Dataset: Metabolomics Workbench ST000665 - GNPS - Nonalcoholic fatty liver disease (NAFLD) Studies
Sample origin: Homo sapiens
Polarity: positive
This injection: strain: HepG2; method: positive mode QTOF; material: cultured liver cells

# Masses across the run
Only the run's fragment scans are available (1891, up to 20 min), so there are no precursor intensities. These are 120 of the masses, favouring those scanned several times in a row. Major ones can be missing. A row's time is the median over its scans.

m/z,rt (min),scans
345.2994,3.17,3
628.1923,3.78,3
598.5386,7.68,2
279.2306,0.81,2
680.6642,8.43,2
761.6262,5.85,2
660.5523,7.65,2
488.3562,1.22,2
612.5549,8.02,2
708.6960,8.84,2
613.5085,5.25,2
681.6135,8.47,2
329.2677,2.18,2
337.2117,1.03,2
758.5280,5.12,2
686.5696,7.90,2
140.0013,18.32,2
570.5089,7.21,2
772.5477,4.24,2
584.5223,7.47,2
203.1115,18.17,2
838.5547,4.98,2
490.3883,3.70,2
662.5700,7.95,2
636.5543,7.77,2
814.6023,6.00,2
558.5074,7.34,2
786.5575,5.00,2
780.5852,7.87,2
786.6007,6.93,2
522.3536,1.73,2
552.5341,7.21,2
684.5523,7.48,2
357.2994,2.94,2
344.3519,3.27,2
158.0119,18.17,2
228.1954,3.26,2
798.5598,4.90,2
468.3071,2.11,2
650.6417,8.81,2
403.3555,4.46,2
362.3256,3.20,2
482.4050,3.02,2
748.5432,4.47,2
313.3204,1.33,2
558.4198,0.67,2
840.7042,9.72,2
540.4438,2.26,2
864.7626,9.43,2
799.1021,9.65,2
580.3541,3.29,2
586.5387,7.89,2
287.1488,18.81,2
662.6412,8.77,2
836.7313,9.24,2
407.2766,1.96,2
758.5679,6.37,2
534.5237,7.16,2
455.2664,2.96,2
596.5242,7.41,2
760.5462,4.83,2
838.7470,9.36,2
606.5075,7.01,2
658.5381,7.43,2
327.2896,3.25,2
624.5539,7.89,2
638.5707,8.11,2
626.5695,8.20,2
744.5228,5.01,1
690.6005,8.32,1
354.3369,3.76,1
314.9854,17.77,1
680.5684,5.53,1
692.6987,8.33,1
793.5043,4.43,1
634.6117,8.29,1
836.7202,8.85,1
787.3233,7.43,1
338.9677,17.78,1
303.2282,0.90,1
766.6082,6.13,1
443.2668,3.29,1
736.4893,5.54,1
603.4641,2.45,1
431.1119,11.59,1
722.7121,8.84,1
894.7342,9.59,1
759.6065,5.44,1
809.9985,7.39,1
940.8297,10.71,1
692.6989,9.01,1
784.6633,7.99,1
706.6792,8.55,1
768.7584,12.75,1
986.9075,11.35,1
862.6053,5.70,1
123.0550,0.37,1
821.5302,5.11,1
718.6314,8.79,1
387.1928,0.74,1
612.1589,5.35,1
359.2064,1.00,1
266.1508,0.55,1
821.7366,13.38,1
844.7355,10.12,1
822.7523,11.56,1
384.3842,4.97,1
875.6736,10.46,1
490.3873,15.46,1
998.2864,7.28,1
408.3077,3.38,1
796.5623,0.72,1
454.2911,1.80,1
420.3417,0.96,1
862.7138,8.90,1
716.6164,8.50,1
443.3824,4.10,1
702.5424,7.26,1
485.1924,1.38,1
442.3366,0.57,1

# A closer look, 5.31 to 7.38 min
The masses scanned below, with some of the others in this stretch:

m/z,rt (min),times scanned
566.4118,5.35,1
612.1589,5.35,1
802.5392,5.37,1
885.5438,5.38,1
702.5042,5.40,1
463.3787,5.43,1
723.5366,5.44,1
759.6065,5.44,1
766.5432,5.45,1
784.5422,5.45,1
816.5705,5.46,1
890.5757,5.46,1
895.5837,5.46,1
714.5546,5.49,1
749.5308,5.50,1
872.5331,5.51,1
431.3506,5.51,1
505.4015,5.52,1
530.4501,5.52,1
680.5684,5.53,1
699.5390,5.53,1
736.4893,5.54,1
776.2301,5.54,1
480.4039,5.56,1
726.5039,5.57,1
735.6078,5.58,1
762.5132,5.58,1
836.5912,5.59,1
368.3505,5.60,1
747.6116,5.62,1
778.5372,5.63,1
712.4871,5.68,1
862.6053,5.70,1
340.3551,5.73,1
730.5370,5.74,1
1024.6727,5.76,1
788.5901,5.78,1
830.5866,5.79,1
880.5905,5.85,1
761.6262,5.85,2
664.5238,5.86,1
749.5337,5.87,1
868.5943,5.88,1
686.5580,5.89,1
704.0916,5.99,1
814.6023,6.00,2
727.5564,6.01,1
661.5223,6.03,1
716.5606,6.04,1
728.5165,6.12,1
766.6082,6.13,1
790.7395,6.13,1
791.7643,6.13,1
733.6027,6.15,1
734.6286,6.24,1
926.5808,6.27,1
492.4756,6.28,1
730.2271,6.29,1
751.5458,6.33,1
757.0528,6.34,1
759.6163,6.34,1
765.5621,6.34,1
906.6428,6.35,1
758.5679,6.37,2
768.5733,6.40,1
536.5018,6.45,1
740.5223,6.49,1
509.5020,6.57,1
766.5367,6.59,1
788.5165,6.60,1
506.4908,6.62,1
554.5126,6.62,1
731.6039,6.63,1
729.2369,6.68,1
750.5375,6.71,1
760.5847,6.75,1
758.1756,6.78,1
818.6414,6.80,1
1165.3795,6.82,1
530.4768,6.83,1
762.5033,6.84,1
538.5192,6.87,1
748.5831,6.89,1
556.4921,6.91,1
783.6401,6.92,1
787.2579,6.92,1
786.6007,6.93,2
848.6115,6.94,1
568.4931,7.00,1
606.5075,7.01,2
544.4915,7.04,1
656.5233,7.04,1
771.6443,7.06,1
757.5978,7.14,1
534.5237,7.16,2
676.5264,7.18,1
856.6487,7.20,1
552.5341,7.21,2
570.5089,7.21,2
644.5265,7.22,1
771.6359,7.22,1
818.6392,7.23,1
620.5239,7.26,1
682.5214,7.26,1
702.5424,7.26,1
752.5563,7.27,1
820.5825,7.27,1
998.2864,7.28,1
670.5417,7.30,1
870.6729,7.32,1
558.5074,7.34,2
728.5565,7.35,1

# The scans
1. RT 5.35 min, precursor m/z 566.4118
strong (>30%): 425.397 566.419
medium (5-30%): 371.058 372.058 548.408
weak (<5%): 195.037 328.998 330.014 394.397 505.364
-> Tentatively the lipid LPE 24:0 (C29H60NO7P, [M+H]+). Estimated probability 0.67.
Fragment ions:
m/z 425.397 C27H53O3+
m/z 505.364 C27H54O6P+
m/z 548.408 C29H59NO6P+
m/z 566.419 C29H61NO7P+ precursor

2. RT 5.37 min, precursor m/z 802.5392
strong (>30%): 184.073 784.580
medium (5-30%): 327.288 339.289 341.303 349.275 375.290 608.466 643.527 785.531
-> Lipid: PC 38:8 (C46H76NO8P, [M+H]+).
Fragment ions:
m/z 184.073 C5H15NO4P+
m/z 327.288 C20H39O3+
m/z 339.289 C21H39O3+
m/z 341.303 C21H41O3+
m/z 349.275 C22H37O3+
m/z 375.290 C24H39O3+
m/z 643.527 C41H71O5+
m/z 785.531 C46H76NO7P+•

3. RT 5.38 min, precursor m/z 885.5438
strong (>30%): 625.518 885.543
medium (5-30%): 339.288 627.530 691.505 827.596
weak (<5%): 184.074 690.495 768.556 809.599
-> Ion C47H82O13P+, likely [M+H]+ of C47H81O13P; structure open. Estimated probability 0.92. Class: Glycerophospholipids.
Fragment ions:
m/z 339.288 C21H39O3+
m/z 691.505 C41H72O6P+
m/z 885.543 C47H82O13P+ precursor

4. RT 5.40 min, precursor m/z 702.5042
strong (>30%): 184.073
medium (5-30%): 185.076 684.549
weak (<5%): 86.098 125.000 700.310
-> PC 30:2, C38H72NO8P, [M+H]+; phosphatidylcholine by its class-specific fragments. Sum composition; the individual chains are not resolved.
Fragment ions:
m/z 125.000 C2H6O4P+
m/z 184.073 C5H15NO4P+

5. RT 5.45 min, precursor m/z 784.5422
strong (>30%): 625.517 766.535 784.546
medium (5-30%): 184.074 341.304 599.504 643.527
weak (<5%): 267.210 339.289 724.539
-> Ion formula probably C43H79NO9P+. Estimated probability 0.87. Class: Glycerophospholipids.
Fragment ions:
m/z 184.074 C5H15NO4P+
m/z 339.289 C21H39O3+
m/z 341.304 C21H41O3+
m/z 599.504 C39H67O4+
m/z 643.527 C41H71O5+
m/z 766.535 C43H77NO8P+
m/z 784.546 C43H79NO9P+ precursor

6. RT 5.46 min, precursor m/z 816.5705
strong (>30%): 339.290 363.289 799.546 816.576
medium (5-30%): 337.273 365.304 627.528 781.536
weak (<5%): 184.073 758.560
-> Ion C44H83NO10P+, likely [M+NH4]+ of C44H79O10P; structure open. Estimated probability 0.98. Class: Glycerophospholipids.
Fragment ions:
m/z 337.273 C21H37O3+
m/z 339.290 C21H39O3+
m/z 363.289 C23H39O3+
m/z 365.304 C23H41O3+
m/z 781.536 C44H78O9P+
m/z 799.546 C44H80O10P+
m/z 816.576 C44H83NO10P+ precursor

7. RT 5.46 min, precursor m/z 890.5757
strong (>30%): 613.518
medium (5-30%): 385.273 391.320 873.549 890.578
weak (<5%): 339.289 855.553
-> PI 37:4, C46H81O13P, [M+NH4]+; phosphatidylinositol by its class-specific fragments.
Fragment ions:
m/z 391.320 C25H43O3+
m/z 613.518 C40H69O4+
m/z 873.549 C46H82O13P+
m/z 890.578 C46H85NO13P+ precursor

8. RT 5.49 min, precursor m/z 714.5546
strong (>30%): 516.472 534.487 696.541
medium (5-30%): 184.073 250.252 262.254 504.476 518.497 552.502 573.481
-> Tentatively the lipid HexCer 34:2;O3 (C40H75NO9, [M+H]+). Estimated probability 0.58.
Fragment ions:
m/z 262.254 C18H32N+
m/z 504.476 C33H62NO2+
m/z 518.497 C34H64NO2+
m/z 534.487 C34H64NO3+
m/z 552.502 C34H66NO4+
m/z 696.541 C40H74NO8+

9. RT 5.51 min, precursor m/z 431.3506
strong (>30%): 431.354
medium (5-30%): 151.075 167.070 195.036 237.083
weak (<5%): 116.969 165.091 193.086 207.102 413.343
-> Ion formula probably C28H47O3+. Estimated probability 0.62.
Chance of each structure for C28H46O3 [M+H]+:
CC(=CCC1=C(O)C(C)=C(C)C(=O)C1=O)CCCC(C)CCCC(C)CCCC(C)C, p=0.23
CC1=C(C)C2=C(CCC(C)(CCCC(C)CCCC(C)CCCC(C)C)O2)C(=O)C1=O, p=0.10
Cc1c(O)cc2c(c1C)OC(C)(CCCC(C)CCCC(C)CCCC(C)C)CC2=O, p=0.04
Cc1cc2c(c(C)c1O)C(=O)CC(C)(CCCC(C)CCCC(C)CCCC(C)C)O2, p=0.03
none of these, p=0.60
Fragment ions:
m/z 151.075 C9H11O2+
m/z 165.091 C10H13O2+
m/z 167.070 C9H11O3+
m/z 193.086 C11H13O3+
m/z 207.102 C12H15O3+
m/z 413.343 C28H45O2+
m/z 431.354 C28H47O3+ precursor

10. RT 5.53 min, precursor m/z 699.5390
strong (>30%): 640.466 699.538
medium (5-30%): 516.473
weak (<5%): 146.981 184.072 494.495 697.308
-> Ion C37H77N2NaO6P+, likely [M+Na]+ of C37H77N2O6P; structure open. Estimated probability 0.96.
Fragment ions:
m/z 146.981 C2H5NaO4P+
m/z 494.495 C32H64NO2+
m/z 516.473 C32H63NNaO2+
m/z 640.466 C34H68NNaO6P+
m/z 699.538 C37H77N2NaO6P+ precursor

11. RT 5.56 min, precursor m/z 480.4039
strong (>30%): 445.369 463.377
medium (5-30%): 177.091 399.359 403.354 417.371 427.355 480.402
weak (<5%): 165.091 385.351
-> Composition C29H54NO4+; not identified further. Estimated probability 1.00.
Fragment ions:
m/z 177.091 C11H13O2+
m/z 417.371 C28H49O2+
m/z 427.355 C29H47O2+
m/z 445.369 C29H49O3+
m/z 463.377 C29H51O4+
m/z 480.402 C29H54NO4+ precursor

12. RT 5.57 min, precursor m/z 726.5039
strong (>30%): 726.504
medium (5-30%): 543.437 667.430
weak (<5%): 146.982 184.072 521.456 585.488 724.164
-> Composition C38H74NNaO8P+; not identified further. Estimated probability 0.98. Class: Glycerophospholipids.
Fragment ions:
m/z 146.982 C2H5NaO4P+
m/z 543.437 C33H60NaO4+
m/z 585.488 C36H66NaO4+
m/z 667.430 C35H65NaO8P+
m/z 726.504 C38H74NNaO8P+ precursor

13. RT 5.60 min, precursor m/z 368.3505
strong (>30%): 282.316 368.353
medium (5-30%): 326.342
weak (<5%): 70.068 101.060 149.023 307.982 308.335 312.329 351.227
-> Composition C23H46NO2+; not identified further. Estimated probability 0.98.
Fragment ions:
m/z 282.316 C19H40N+
m/z 326.342 C21H44NO+
m/z 368.353 C23H46NO2+ precursor

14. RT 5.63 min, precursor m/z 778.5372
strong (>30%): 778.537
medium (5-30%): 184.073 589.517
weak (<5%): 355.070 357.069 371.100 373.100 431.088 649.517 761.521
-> phosphatidylcholine; PC 36:6; C44H76NO8P; [M+H]+. Sum composition; the individual chains are not resolved.
Fragment ions:
m/z 184.073 C5H15NO4P+
m/z 589.517 C38H69O4+
m/z 778.537 C44H77NO8P+ precursor

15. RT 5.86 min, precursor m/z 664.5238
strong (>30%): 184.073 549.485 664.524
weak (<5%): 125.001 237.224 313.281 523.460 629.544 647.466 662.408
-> [M+H]+ of PC O-28:0, C36H74NO7P (rule-based lipid annotation). Only the total of carbons and double bonds is known.
Fragment ions:
m/z 184.073 C5H15NO4P+
m/z 549.485 C35H65O4+
m/z 664.524 C36H75NO7P+ precursor

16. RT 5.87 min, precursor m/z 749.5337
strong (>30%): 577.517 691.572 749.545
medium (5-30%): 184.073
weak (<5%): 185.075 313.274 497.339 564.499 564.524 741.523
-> Ion C40H78O10P+, likely [M+H]+ of C40H77O10P; structure open. Estimated probability 0.92. Class: Glycerophospholipids.
Fragment ions:
m/z 577.517 C37H69O4+

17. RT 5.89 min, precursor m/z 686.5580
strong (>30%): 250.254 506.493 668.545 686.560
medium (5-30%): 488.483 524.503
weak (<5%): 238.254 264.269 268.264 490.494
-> Tentatively the lipid HexCer 33:1;O2 (C39H75NO8, [M+H]+). Estimated probability 0.57.
Fragment ions:
m/z 238.254 C16H32N+
m/z 250.254 C17H32N+
m/z 264.269 C18H34N+
m/z 268.264 C17H34NO+
m/z 488.483 C33H62NO+
m/z 506.493 C33H64NO2+
m/z 524.503 C33H66NO3+
m/z 668.545 C39H74NO7+
m/z 686.560 C39H76NO8+ precursor

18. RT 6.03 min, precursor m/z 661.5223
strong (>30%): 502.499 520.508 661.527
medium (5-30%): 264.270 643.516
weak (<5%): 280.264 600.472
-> Probably PE-Cer 34:1;O2, C36H73N2O6P, as [M+H]+. Estimated probability 0.73.
Fragment ions:
m/z 264.270 C18H34N+
m/z 280.264 C18H34NO+
m/z 502.499 C34H64NO+
m/z 520.508 C34H66NO2+
m/z 600.472 C34H67NO5P+
m/z 643.516 C36H72N2O5P+
m/z 661.527 C36H74N2O6P+ precursor

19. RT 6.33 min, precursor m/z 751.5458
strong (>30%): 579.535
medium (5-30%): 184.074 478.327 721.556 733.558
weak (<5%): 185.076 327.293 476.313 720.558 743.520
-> Ion formula probably C40H80O10P+.
Fragment ions:
m/z 579.535 C37H71O4+

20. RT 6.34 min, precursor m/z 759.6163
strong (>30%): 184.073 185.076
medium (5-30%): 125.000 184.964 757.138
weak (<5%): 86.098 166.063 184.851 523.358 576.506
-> Tentatively the lipid SM 37:3;O2 (C42H81N2O6P, [M+NH4]+). What was isolated is the M+1 isotope of that ion. Estimated probability 0.61.

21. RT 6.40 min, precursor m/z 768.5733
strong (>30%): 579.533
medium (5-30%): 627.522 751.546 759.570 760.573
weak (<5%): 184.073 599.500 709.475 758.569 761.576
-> Fragments are those of a phosphatidylglycerol (or its isomer BMP). Mass fits PG 34:0, C40H79O10P, as [M+NH4]+.
Fragment ions:
m/z 579.533 C37H71O4+
m/z 627.522 C37H71O7+
m/z 751.546 C40H80O10P+

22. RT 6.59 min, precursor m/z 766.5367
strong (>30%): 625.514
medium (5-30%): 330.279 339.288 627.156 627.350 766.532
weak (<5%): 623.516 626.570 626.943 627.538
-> Level 3: PE 38:5 | C43H76NO8P | [M+H]+.
Fragment ions:
m/z 330.279 C22H36NO+
m/z 339.288 C21H39O3+
m/z 623.516 C38H72O4P+
m/z 627.538 C41H71O4+
m/z 766.532 C43H77NO8P+ precursor

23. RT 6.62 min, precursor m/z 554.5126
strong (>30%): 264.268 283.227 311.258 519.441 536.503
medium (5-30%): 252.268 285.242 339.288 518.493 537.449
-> Ion C34H68NO4+, likely [M+H]+ of C34H67NO4; structure open. Estimated probability 0.96.
Fragment ions:
m/z 252.268 C17H34N+
m/z 264.268 C18H34N+
m/z 283.227 C17H31O3+
m/z 285.242 C17H33O3+
m/z 311.258 C19H35O3+
m/z 339.288 C21H39O3+
m/z 518.493 C34H64NO2+
m/z 536.503 C34H66NO3+

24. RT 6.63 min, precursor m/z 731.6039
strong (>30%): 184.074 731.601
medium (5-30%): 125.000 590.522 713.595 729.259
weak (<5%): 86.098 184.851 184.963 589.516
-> [M+H]+ of SM 36:1;O2, C41H83N2O6P (rule-based lipid annotation).
Fragment ions:
m/z 125.000 C2H6O4P+
m/z 184.074 C5H15NO4P+
m/z 713.595 C41H82N2O5P+
m/z 731.601 C41H84N2O6P+ precursor

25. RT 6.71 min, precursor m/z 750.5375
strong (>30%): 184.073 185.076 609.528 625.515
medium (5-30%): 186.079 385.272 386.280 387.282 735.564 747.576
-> Ion formula probably C43H77NO7P+. Estimated probability 0.58.
Fragment ions:
m/z 184.073 C5H15NO4P+
m/z 386.280 C21H41NO3P+
m/z 609.528 C41H69O3+

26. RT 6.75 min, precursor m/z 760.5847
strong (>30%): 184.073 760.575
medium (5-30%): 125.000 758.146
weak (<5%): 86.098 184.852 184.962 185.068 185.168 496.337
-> [M+H]+ of PC 34:1, C42H82NO8P (rule-based lipid annotation).
Fragment ions:
m/z 125.000 C2H6O4P+
m/z 184.073 C5H15NO4P+

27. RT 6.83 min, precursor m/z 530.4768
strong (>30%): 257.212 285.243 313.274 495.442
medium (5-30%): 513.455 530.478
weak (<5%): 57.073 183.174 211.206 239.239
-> Fragments are those of a diacylglycerol. Mass fits DG 28:0, C31H60O5, as [M+NH4]+.
Fragment ions:
m/z 257.212 C15H29O3+
m/z 285.243 C17H33O3+
m/z 313.274 C19H37O3+
m/z 495.442 C31H59O4+
m/z 513.455 C31H61O5+
m/z 530.478 C31H64NO5+ precursor

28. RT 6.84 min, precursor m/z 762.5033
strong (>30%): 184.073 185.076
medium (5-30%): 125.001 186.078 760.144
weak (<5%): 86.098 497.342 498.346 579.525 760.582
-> Ion formula probably C41H74NNaO8P+. Estimated probability 0.78. Class: Glycerophospholipids.

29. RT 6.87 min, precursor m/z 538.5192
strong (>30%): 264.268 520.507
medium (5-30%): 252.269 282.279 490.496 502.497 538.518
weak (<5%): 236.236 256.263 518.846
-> [M+H]+ of Cer 18:1;O2/16:0, C34H67NO3 (rule-based lipid annotation).
Fragment ions:
m/z 252.269 C17H34N+
m/z 264.268 C18H34N+
m/z 282.279 C18H36NO+
m/z 490.496 C33H64NO+
m/z 502.497 C34H64NO+
m/z 520.507 C34H66NO2+
m/z 538.518 C34H68NO3+ precursor

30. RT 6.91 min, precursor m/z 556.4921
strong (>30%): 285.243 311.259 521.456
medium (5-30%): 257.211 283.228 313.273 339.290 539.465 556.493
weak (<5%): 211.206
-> DG 30:1, C33H62O5, [M+NH4]+; diacylglycerol by its class-specific fragments.
Fragment ions:
m/z 257.211 C15H29O3+
m/z 283.228 C17H31O3+
m/z 285.243 C17H33O3+
m/z 311.259 C19H35O3+
m/z 313.273 C19H37O3+
m/z 339.290 C21H39O3+
m/z 521.456 C33H61O4+
m/z 539.465 C33H63O5+
m/z 556.493 C33H66NO5+ precursor

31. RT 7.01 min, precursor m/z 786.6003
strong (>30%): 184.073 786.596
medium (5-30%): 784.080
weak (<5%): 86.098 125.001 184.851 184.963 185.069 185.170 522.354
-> [M+H]+ of PC 36:2, C44H84NO8P (rule-based lipid annotation).
Fragment ions:
m/z 125.001 C2H6O4P+
m/z 184.073 C5H15NO4P+
m/z 522.354 C26H53NO7P+
m/z 786.596 C44H85NO8P+ precursor

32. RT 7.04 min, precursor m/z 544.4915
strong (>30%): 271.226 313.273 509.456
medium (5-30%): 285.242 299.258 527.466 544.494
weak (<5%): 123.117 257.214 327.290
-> Lipid: DG 29:0 (C32H62O5, [M+NH4]+).
Fragment ions:
m/z 271.226 C16H31O3+
m/z 285.242 C17H33O3+
m/z 299.258 C18H35O3+
m/z 313.273 C19H37O3+
m/z 327.290 C20H39O3+
m/z 509.456 C32H61O4+
m/z 527.466 C32H63O5+
m/z 544.494 C32H66NO5+ precursor

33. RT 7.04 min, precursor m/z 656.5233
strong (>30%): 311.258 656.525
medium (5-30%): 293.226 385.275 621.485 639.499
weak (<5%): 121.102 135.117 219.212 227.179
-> Lipid: DG 16:1_22:6 (C41H66O5, [M+NH4]+).
Fragment ions:
m/z 293.226 C22H29+
m/z 311.258 C19H35O3+
m/z 385.275 C25H37O3+
m/z 621.485 C41H65O4+
m/z 639.499 C41H67O5+
m/z 656.525 C41H70NO5+ precursor

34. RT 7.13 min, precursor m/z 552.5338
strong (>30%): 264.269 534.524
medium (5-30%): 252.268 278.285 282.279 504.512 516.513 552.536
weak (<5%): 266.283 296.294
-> The fragments point to ceramide: Cer 18:1;O2/17:0, C35H69NO3, [M+H]+.
Fragment ions:
m/z 252.268 C17H34N+
m/z 264.269 C18H34N+
m/z 278.285 C19H36N+
m/z 282.279 C18H36NO+
m/z 504.512 C34H66NO+
m/z 516.513 C35H66NO+
m/z 534.524 C35H68NO2+
m/z 552.536 C35H70NO3+ precursor

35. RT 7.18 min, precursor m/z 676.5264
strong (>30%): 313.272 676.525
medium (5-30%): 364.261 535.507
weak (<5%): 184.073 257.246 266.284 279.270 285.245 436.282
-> Tentatively the lipid PE O-32:1 (C37H74NO7P, [M+H]+).

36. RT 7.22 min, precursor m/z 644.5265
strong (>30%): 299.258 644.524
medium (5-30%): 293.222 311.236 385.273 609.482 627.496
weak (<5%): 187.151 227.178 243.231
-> Ion formula probably C40H70NO5+.
Fragment ions:
m/z 299.258 C18H35O3+
m/z 311.236 C22H31O+
m/z 385.273 C25H37O3+
m/z 627.496 C40H67O5+
m/z 644.524 C40H70NO5+ precursor

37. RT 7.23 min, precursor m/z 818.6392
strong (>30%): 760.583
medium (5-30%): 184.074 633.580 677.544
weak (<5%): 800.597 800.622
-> Ion formula probably C49H89NO6P+. This ion alone may not settle the call.

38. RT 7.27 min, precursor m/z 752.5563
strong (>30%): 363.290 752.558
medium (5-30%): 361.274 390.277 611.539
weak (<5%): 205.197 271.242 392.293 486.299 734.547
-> Ion C43H79NO7P+, likely [M+H]+ of C43H78NO7P; structure open. Estimated probability 0.98. Class: Glycerophospholipids.
Fragment ions:
m/z 271.242 C20H31+
m/z 361.274 C23H37O3+
m/z 363.290 C23H39O3+
m/z 486.299 C25H45NO6P+
m/z 611.539 C41H71O3+
m/z 734.547 C43H77NO6P+
m/z 752.558 C43H79NO7P+ precursor

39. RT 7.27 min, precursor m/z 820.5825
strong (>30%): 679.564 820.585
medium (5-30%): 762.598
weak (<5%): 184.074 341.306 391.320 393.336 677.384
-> Lipid: PE 42:6 (C47H82NO8P, [M+H]+).

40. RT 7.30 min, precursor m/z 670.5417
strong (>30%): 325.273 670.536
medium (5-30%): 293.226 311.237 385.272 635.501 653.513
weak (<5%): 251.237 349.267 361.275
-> DG 17:1_22:6, C42H68O5, [M+NH4]+; diacylglycerol by its class-specific fragments.
Fragment ions:
m/z 293.226 C22H29+
m/z 311.237 C22H31O+
m/z 325.273 C20H37O3+
m/z 385.272 C25H37O3+
m/z 635.501 C42H67O4+
m/z 653.513 C42H69O5+
m/z 670.536 C42H72NO5+ precursor

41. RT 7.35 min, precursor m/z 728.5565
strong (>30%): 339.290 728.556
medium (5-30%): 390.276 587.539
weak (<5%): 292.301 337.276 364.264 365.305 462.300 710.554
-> Ion C41H79NO7P+, likely [M+H]+ of C41H78NO7P; structure open. Estimated probability 0.96. Class: Glycerophospholipids.
Fragment ions:
m/z 339.290 C21H39O3+
m/z 365.305 C23H41O3+
m/z 390.276 C20H41NO4P+
m/z 462.300 C23H45NO6P+
m/z 587.539 C39H71O3+
m/z 728.556 C41H79NO7P+ precursor

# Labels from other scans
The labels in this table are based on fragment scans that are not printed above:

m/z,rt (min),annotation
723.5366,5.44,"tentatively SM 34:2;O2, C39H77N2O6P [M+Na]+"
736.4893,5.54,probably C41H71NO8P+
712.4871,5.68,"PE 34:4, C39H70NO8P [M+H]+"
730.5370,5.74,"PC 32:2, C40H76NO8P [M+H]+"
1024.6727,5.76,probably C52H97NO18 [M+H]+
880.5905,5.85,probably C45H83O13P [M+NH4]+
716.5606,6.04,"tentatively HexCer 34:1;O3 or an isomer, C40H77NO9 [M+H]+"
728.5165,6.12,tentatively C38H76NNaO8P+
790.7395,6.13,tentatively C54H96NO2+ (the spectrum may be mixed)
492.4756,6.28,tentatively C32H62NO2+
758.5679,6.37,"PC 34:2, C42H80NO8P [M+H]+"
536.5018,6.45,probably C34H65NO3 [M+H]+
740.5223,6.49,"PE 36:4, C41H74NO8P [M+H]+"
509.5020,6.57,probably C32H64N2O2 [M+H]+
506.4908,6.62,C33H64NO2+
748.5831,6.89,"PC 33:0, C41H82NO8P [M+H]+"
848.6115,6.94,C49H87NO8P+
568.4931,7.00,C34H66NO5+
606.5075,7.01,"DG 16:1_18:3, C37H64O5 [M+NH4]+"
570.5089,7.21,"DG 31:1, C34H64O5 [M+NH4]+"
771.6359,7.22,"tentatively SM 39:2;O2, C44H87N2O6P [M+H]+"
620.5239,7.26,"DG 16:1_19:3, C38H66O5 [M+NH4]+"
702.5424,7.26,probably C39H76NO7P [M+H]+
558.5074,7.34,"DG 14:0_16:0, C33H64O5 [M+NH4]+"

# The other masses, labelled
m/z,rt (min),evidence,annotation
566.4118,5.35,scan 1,"tentatively LPE 24:0, C29H60NO7P [M+H]+"
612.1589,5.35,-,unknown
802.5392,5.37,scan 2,"PC 38:8, C46H76NO8P [M+H]+"
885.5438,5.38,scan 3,probably C47H81O13P [M+H]+
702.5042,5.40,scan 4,"PC 30:2, C38H72NO8P [M+H]+"
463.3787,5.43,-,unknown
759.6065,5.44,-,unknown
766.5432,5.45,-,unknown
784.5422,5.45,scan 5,tentatively C43H79NO9P+
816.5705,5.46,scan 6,probably C44H79O10P [M+NH4]+
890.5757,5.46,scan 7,"PI 37:4, C46H81O13P [M+NH4]+"
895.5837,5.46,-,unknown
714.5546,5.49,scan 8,"tentatively HexCer 34:2;O3, C40H75NO9 [M+H]+"
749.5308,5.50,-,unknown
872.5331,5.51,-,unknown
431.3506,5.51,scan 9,tentatively C28H47O3+
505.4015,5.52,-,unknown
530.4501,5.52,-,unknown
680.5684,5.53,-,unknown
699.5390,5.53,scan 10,probably C37H77N2O6P [M+Na]+
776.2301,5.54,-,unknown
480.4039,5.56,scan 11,C29H54NO4+
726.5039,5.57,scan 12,C38H74NNaO8P+
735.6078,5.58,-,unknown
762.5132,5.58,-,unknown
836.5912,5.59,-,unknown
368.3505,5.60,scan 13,C23H46NO2+
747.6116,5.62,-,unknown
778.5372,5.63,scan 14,"PC 36:6, C44H76NO8P [M+H]+"
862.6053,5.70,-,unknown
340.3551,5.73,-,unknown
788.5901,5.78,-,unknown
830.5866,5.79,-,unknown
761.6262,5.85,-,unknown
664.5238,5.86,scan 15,"PC O-28:0, C36H74NO7P [M+H]+"
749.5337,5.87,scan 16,probably C40H77O10P [M+H]+
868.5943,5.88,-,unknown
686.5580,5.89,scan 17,"tentatively HexCer 33:1;O2, C39H75NO8 [M+H]+"
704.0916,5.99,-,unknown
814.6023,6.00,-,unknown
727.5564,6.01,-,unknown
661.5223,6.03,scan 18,"likely PE-Cer 34:1;O2, C36H73N2O6P [M+H]+"
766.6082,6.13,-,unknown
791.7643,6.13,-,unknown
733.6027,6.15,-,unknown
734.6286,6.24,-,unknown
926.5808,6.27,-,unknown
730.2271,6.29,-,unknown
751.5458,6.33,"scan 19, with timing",probably [M+H]+ of the molecule that gives 768.5733 (PG 34:0 or its isomer BMP)
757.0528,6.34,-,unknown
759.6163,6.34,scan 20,perhaps an isotope peak of C42H85N3O6P+
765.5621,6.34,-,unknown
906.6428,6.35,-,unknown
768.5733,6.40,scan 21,"PG 34:0 or its isomer BMP, C40H79O10P [M+NH4]+"
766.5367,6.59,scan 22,"PE 38:5, C43H76NO8P [M+H]+"
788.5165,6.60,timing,probably [M+Na]+ of the molecule that gives 766.5367 (PE 38:5)
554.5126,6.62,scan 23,probably C34H67NO4 [M+H]+
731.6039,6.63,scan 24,"SM 36:1;O2, C41H83N2O6P [M+H]+"
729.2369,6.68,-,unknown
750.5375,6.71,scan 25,tentatively C43H77NO7P+
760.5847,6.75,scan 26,"PC 34:1, C42H82NO8P [M+H]+"
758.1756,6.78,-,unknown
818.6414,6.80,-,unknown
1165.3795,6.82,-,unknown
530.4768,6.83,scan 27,"DG 28:0, C31H60O5 [M+NH4]+"
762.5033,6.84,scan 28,tentatively C41H74NNaO8P+
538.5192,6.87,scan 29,"Cer 18:1;O2/16:0, C34H67NO3 [M+H]+"
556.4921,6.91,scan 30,"DG 30:1, C33H62O5 [M+NH4]+"
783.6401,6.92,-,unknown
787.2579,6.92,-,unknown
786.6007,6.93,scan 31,"PC 36:2, C44H84NO8P [M+H]+"
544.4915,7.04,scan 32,"DG 29:0, C32H62O5 [M+NH4]+"
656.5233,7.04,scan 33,"DG 16:1_22:6, C41H66O5 [M+NH4]+"
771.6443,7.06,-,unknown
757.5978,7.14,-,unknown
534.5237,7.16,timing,probably [M+H-H2O]+ of the molecule that gives 552.5341 (Cer 18:1;O2/17:0)
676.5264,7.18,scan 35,"tentatively PE O-32:1, C37H74NO7P [M+H]+"
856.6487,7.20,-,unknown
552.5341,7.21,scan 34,"Cer 18:1;O2/17:0, C35H69NO3 [M+H]+"
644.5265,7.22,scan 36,tentatively C40H70NO5+
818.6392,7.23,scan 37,tentatively C49H89NO6P+
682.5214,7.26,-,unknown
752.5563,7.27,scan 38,probably C43H78NO7P [M+H]+
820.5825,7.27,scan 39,"PE 42:6, C47H82NO8P [M+H]+"
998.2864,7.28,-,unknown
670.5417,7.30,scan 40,"DG 17:1_22:6, C42H68O5 [M+NH4]+"
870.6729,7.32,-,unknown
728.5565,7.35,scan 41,probably C41H78NO7P [M+H]+

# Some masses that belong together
- At 6.40 min, 2 masses probably come from one molecule, PG 34:0 or its isomer BMP (C40H79O10P): 768.5733 [M+NH4]+ and 751.5458 [M+H]+.
- At 6.59 min, 2 masses probably come from one molecule, PE 38:5 (C43H76NO8P): 766.5367 [M+H]+ and 788.5165 [M+Na]+.
- At 7.21 min, 2 masses probably come from one molecule, Cer 18:1;O2/17:0 (C35H69NO3): 552.5341 [M+H]+ and 534.5237 [M+H-H2O]+.